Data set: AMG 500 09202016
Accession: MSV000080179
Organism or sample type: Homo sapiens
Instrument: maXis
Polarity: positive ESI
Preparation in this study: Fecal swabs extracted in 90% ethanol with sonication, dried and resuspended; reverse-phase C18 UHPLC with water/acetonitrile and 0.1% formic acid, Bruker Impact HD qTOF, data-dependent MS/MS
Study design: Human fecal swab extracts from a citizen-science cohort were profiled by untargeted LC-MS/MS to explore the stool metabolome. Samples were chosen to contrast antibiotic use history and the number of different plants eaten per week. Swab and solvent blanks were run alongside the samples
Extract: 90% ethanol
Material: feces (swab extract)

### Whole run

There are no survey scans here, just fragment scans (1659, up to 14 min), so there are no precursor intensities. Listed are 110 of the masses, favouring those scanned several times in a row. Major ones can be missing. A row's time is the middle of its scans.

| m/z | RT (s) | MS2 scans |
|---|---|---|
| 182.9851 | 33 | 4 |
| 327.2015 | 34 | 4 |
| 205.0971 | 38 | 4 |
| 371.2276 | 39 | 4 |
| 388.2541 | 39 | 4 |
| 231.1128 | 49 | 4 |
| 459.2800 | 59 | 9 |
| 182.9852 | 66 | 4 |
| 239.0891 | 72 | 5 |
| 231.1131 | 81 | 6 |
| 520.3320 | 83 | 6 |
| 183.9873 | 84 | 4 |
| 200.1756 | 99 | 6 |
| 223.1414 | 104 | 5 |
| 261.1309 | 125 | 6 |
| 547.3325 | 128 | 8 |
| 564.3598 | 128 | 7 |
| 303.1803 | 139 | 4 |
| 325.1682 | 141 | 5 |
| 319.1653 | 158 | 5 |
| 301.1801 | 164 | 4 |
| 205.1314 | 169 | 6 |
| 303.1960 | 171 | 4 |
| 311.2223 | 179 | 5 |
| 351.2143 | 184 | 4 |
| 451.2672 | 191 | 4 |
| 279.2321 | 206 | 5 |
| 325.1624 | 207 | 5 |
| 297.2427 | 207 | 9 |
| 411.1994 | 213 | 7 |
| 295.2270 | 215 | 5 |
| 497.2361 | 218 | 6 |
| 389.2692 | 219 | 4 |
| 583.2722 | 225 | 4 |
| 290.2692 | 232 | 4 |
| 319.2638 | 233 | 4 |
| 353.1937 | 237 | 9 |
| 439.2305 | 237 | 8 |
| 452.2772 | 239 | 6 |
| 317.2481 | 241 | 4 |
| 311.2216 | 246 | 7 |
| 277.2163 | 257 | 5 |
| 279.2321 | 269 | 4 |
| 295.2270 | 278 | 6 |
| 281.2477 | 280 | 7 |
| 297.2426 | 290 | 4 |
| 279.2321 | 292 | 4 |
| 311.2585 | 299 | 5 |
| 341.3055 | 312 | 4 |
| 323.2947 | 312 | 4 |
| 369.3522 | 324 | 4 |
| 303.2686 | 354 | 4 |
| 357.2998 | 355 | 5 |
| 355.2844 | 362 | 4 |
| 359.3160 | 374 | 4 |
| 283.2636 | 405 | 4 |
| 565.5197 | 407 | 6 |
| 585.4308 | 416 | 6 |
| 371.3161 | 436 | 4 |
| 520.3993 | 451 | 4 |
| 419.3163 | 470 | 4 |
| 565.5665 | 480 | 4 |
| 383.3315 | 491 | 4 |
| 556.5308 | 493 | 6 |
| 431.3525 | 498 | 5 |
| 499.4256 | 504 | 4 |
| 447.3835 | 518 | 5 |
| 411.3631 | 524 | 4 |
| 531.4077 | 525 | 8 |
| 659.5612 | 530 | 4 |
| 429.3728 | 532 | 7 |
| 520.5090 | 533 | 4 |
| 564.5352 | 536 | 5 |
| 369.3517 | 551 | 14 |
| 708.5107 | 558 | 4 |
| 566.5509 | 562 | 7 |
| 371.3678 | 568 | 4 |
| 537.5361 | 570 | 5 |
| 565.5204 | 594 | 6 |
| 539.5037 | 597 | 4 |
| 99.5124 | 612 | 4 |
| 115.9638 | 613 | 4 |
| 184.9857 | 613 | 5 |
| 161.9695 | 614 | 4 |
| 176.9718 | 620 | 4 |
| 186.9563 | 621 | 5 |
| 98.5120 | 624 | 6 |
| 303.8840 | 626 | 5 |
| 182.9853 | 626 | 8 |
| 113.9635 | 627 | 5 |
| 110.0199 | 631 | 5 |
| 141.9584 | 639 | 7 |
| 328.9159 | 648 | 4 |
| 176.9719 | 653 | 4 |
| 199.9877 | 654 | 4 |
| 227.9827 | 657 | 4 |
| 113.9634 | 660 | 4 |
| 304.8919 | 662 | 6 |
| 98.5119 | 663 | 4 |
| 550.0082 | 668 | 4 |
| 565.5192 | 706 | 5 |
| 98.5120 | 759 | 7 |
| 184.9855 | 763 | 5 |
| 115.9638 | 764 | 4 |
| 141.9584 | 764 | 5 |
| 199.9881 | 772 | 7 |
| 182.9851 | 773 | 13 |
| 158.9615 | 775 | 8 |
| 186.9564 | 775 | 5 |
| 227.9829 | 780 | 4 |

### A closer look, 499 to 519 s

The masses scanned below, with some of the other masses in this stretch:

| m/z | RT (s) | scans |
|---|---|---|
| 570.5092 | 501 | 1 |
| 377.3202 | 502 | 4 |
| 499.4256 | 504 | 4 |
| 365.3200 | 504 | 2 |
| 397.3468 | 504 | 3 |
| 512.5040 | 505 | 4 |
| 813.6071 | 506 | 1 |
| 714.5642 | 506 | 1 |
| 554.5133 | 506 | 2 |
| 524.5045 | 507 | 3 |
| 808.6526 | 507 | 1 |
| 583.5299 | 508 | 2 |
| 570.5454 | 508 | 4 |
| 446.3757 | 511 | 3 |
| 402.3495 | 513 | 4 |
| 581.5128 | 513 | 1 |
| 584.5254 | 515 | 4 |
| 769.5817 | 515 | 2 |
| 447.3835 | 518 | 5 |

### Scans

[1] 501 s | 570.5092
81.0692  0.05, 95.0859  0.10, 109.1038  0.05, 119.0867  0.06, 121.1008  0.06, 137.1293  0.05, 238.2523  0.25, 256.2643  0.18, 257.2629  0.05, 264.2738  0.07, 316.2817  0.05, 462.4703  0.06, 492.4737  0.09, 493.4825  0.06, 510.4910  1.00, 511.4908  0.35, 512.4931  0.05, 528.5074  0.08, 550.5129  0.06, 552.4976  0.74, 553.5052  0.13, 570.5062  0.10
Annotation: Likely formula C34H67NO5 ([M+H]+, ion C34H68NO5+).

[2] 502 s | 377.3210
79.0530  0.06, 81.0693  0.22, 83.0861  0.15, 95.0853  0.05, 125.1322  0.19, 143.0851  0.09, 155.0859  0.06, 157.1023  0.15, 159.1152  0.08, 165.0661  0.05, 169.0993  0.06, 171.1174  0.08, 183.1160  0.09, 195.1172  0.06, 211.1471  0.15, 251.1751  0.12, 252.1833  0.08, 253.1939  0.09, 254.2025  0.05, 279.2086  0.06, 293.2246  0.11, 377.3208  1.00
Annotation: Ion formula C28H41+; adduct and structure open. (p = 0.99).
Peak assignments:
377.3208 C28H41+ precursor
254.2025 C19H26+•
253.1939 C19H25+
211.1471 C16H19+
195.1172 C15H15+
183.1160 C14H15+
171.1174 C13H15+
155.0859 C12H11+
143.0851 C11H11+
125.1322 C9H17+
95.0853 C7H11+
83.0861 C6H11+
81.0693 C6H9+

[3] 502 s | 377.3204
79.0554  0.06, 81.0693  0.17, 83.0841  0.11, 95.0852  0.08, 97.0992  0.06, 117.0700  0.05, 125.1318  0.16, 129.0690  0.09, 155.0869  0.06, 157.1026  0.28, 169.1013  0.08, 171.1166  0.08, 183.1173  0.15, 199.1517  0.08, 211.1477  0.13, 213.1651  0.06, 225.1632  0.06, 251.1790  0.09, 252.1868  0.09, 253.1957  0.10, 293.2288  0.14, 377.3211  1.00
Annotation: Tentative composition C28H41+. (p = 0.53).
Peak assignments:
377.3211 C28H41+ precursor
253.1957 C19H25+
252.1868 C19H24+•
251.1790 C19H23+
225.1632 C17H21+
211.1477 C16H19+
183.1173 C14H15+
171.1166 C13H15+
169.1013 C13H13+
129.0690 C10H9+
125.1318 C9H17+
117.0700 C9H9+
95.0852 C7H11+
81.0693 C6H9+

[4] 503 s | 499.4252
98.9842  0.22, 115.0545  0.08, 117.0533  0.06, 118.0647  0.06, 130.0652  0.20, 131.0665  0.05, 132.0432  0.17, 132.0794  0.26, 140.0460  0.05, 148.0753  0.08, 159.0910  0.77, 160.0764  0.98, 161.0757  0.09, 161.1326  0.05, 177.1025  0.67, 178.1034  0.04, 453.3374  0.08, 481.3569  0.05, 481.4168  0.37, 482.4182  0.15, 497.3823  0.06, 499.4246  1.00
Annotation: Fragments with one fitting formula: 161.1326 C12H17+, 159.0910 C10H11N2+, 130.0652 C9H8N+, 118.0647 C8H8N+, 115.0545 C9H7+.

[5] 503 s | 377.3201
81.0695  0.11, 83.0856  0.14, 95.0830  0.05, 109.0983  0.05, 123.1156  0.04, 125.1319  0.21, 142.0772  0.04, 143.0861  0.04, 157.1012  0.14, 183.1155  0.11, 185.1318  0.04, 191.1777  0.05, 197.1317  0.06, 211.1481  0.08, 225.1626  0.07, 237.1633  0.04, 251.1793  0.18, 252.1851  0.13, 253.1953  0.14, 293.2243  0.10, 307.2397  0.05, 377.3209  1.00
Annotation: Ion formula C28H41+; adduct and structure open. (p = 0.94). Likely class: Steroids and steroid derivatives.
Chance of each structure:
CC(C)C(C)C=CC(C)C1CCC2C3=CC=C4C=CCCC4(C)C3=CCC21C as [M+H]+ 10%
1alpha-hydroxyvitamin D2, C=C1C(=CC=C2CCCC3(C)C2CCC3C(C)C=CC(C)C(C)C)CC(O)CC1O as [M+H-2H2O]+ 3%
none of these 87%
Peak assignments:
377.3209 C28H41+ precursor
253.1953 C19H25+
251.1793 C19H23+
237.1633 C18H21+
225.1626 C17H21+
211.1481 C16H19+
197.1317 C15H17+
185.1318 C14H17+
157.1012 C12H13+
143.0861 C11H11+
142.0772 C11H10+•
125.1319 C9H17+
83.0856 C6H11+
81.0695 C6H9+

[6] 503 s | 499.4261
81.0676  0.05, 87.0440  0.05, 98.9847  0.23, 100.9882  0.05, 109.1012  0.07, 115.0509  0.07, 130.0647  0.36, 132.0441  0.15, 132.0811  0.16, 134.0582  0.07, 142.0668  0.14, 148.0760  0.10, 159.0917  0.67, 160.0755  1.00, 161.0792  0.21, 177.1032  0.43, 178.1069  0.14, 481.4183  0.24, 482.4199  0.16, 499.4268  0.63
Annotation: Fragments with one fitting formula: 159.0917 C10H11N2+, 132.0811 C9H10N+, 130.0647 C9H8N+, 109.1012 C8H13+.

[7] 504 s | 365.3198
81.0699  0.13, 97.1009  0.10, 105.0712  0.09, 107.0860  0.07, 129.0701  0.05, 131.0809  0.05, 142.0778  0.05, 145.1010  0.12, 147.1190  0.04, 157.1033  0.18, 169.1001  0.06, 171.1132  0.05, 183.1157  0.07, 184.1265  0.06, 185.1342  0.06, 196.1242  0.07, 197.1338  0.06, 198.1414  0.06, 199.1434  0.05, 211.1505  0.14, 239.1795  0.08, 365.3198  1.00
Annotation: Tentative composition C27H41+. This scan alone may not settle the call.

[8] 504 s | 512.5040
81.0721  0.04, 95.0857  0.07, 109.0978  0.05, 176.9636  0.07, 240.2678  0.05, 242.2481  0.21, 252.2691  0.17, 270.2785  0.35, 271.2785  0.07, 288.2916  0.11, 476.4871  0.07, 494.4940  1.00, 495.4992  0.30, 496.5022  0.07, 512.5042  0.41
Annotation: Likely formula C32H65NO3 ([M+H]+, ion C32H66NO3+). (p = 0.98). Likely class: Sphingolipids.
Peak assignments:
512.5042 C32H66NO3+ precursor
494.4940 C32H64NO2+ (H2O lost)
270.2785 C17H36NO+
252.2691 C17H34N+
242.2481 C15H32NO+
240.2678 C16H34N+
95.0857 C7H11+

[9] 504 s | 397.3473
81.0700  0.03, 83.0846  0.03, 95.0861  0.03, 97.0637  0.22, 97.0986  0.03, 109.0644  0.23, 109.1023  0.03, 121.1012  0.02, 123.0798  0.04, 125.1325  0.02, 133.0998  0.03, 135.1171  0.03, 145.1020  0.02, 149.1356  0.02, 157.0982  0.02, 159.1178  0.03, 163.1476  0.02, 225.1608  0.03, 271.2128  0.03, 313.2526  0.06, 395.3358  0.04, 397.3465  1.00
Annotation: Likely formula C28H44O ([M+H]+, ion C28H45O+). (p = 0.92). Likely class: Steroids and steroid derivatives. This scan alone may not settle the call.
Chance of each structure for C28H44O [M+H]+:
CC(C)C(C)C=CC(C)C1CCC2C3CCC4=CC(=O)CCC4(C)C3CCC12C 11%
none of these 89%
Peak assignments:
397.3465 C28H45O+ precursor
313.2526 C22H33O+ (C6H12 lost)
163.1476 C12H19+
135.1171 C10H15+
125.1325 C9H17+
123.0798 C8H11O+
121.1012 C9H13+
109.0644 C7H9O+
97.0637 C6H9O+
95.0861 C7H11+
83.0846 C6H11+
81.0700 C6H9+

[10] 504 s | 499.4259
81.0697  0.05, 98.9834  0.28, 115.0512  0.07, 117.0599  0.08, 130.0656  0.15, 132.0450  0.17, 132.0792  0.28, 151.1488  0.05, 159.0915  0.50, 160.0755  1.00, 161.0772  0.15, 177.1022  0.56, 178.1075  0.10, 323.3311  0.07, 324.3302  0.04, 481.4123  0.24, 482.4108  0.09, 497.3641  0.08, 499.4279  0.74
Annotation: Likely N-behenoyl-5-hydroxytryptamide, CCCCCCCCCCCCCCCCCCCCCC(=O)NCCc1c[nH]c2ccc(O)cc12 or a close isomer (C32H54N2O2, [M+H]+). (p = 0.72).
Peak assignments:
499.4279 C32H55N2O2+ precursor
323.3311 C22H43O+
177.1022 C10H13N2O+
160.0755 C10H10NO+
159.0915 C10H11N2+
151.1488 C11H19+
132.0450 C8H6NO+
130.0656 C9H8N+
81.0697 C6H9+

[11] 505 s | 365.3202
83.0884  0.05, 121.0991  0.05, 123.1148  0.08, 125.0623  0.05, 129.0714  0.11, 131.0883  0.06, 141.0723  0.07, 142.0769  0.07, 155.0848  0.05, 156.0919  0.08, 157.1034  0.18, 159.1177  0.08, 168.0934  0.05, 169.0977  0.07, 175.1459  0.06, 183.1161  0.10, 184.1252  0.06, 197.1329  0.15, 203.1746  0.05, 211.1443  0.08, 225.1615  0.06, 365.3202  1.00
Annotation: Tentative composition C27H41+. This scan alone may not settle the call.

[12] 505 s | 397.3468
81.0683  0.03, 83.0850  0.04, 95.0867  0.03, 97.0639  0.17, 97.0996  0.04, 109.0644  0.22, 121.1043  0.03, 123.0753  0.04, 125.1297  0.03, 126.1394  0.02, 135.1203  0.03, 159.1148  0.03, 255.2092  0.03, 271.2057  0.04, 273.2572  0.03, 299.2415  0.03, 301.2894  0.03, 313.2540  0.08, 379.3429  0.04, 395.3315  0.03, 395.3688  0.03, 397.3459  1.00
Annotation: Ion formula C28H45O+; adduct and structure open.

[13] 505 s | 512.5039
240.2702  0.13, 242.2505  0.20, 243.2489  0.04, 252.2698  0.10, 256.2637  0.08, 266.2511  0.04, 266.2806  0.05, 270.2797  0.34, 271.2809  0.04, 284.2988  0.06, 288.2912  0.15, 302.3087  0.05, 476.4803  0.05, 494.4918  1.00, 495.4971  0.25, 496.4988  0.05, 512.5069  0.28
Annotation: Likely formula C32H65NO3 ([M+H]+, ion C32H66NO3+). This scan alone may not settle the call. (p = 0.93).
Peak assignments:
512.5069 C32H66NO3+ precursor
494.4918 C32H64NO2+ (H2O lost)
476.4803 C32H62NO+ (2 H2O lost)
270.2797 C17H36NO+
256.2637 C16H34NO+

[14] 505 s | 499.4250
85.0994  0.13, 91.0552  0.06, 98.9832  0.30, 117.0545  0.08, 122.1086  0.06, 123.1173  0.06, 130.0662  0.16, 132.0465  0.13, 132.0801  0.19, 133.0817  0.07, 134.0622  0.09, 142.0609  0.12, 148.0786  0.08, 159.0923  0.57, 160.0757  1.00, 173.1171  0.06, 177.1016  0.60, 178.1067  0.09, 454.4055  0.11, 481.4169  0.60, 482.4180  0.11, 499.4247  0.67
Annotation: Fragments with one fitting formula: 173.1171 C9H17O3+, 142.0609 C5H8N3O2+, 132.0801 C9H10N+, 117.0545 C5H9O3+.

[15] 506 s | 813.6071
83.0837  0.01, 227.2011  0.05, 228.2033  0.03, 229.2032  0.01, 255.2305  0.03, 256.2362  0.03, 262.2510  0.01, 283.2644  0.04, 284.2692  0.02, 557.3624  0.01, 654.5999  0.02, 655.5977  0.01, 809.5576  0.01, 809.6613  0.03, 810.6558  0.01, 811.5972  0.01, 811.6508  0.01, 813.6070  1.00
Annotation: Tentative composition C44H86NaO11+. Another ion of the same compound would help confirm this.

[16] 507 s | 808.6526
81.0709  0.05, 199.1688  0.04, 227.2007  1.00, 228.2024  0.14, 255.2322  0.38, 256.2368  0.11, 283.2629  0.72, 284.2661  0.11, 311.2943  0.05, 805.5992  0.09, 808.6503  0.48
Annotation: Likely formula C44H86O11 ([M+NH4]+, ion C44H90NO11+). This scan alone may not settle the call. (p = 0.74).
Chance of each structure for C44H86O11 [M+NH4]+:
CCCCCCCCCCCCCCCC(=O)OCCOCCOCCOCCOCCOCCOCCOCCOC(=O)CCCCCCCCCCC 40%
CCCCCCCCCCCCCCCCCC(=O)OCCOCCOCCOCCOCCOCCOCCOCCOC(=O)CCCCCCCCC 3%
none of these 57%
Peak assignments:
808.6503 C44H90NO11+ precursor
311.2943 C20H39O2+
283.2629 C18H35O2+
255.2322 C16H31O2+
227.2007 C14H27O2+
199.1688 C12H23O2+

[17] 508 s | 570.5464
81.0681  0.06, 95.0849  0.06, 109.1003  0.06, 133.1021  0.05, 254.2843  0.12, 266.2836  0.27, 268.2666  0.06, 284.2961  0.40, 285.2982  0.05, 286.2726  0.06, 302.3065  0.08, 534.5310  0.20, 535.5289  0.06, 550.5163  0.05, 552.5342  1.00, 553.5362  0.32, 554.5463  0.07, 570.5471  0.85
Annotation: Tentative composition C35H72NO4+. This scan alone may not settle the call. (p = 0.88).
Peak assignments:
570.5471 C35H72NO4+ precursor
552.5342 C35H70NO3+ (H2O lost)
266.2836 C18H36N+
254.2843 C17H36N+
109.1003 C8H13+
95.0849 C7H11+

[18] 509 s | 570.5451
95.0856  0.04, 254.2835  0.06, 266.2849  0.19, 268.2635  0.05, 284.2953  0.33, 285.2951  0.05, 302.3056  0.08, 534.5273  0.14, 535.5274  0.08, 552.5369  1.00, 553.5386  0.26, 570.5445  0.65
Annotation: Ion formula C35H72NO4+; adduct and structure open.

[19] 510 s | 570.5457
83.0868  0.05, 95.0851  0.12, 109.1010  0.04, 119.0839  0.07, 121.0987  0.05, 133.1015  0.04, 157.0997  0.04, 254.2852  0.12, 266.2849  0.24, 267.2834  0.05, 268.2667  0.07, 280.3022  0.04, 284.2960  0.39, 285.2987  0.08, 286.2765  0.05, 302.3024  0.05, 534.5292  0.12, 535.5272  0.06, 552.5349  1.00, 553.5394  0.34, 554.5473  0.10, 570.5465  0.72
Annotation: Tentative composition C35H72NO4+. This scan alone may not settle the call.

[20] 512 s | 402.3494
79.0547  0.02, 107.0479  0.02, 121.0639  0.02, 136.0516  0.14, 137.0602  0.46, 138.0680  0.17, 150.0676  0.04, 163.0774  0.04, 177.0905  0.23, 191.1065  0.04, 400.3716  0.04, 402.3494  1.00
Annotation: Formula candidates: C23H49NO2P+ 0.11.

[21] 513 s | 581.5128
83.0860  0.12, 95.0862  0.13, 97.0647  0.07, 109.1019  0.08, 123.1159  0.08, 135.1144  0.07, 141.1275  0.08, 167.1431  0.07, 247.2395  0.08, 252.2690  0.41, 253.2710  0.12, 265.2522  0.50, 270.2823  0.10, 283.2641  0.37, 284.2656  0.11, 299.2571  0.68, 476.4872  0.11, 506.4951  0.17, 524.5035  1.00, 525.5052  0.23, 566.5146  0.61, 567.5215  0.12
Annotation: Tentative composition C36H69O5+. Some main peaks are unassigned, so the spectrum may be mixed.

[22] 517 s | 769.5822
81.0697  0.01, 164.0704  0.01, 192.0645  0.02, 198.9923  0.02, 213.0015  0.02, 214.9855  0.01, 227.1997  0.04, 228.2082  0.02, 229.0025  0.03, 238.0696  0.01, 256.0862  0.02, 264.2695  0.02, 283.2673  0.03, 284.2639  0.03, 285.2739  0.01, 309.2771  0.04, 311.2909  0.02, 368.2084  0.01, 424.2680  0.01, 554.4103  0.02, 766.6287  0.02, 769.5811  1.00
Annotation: Fragments with one fitting formula: 81.0697 C6H9+.

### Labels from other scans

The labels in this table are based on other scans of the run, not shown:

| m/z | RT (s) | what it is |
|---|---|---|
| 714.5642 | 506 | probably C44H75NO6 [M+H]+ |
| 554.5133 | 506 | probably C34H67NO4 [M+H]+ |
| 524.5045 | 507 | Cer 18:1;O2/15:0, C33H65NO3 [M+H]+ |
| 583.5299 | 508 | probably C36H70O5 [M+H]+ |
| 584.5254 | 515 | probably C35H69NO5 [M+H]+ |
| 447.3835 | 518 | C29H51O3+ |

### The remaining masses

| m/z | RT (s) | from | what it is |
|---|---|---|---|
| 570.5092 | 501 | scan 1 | probably C34H67NO5 [M+H]+ |
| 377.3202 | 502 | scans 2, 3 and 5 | C28H41+ |
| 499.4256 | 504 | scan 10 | likely N-behenoyl-5-hydroxytryptamide or an isomer, C32H54N2O2 [M+H]+ |
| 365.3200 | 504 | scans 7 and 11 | tentatively C27H41+ |
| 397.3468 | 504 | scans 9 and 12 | probably C28H44O [M+H]+ |
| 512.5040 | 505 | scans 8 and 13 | probably C32H65NO3 [M+H]+ |
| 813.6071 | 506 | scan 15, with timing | probably [M+Na]+ of the molecule that gives 808.6526 (C44H86O11) |
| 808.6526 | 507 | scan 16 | probably C44H86O11 [M+NH4]+ |
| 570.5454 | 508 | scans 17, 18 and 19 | tentatively C35H72NO4+ |
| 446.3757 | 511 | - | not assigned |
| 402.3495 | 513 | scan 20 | not assigned |
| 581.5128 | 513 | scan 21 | tentatively C36H69O5+ (the spectrum may be mixed) |
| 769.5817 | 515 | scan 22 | not assigned |

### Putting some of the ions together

- At 507 s, 2 masses probably come from one molecule, C44H86O11: 808.6526 [M+NH4]+ and 813.6071 [M+Na]+.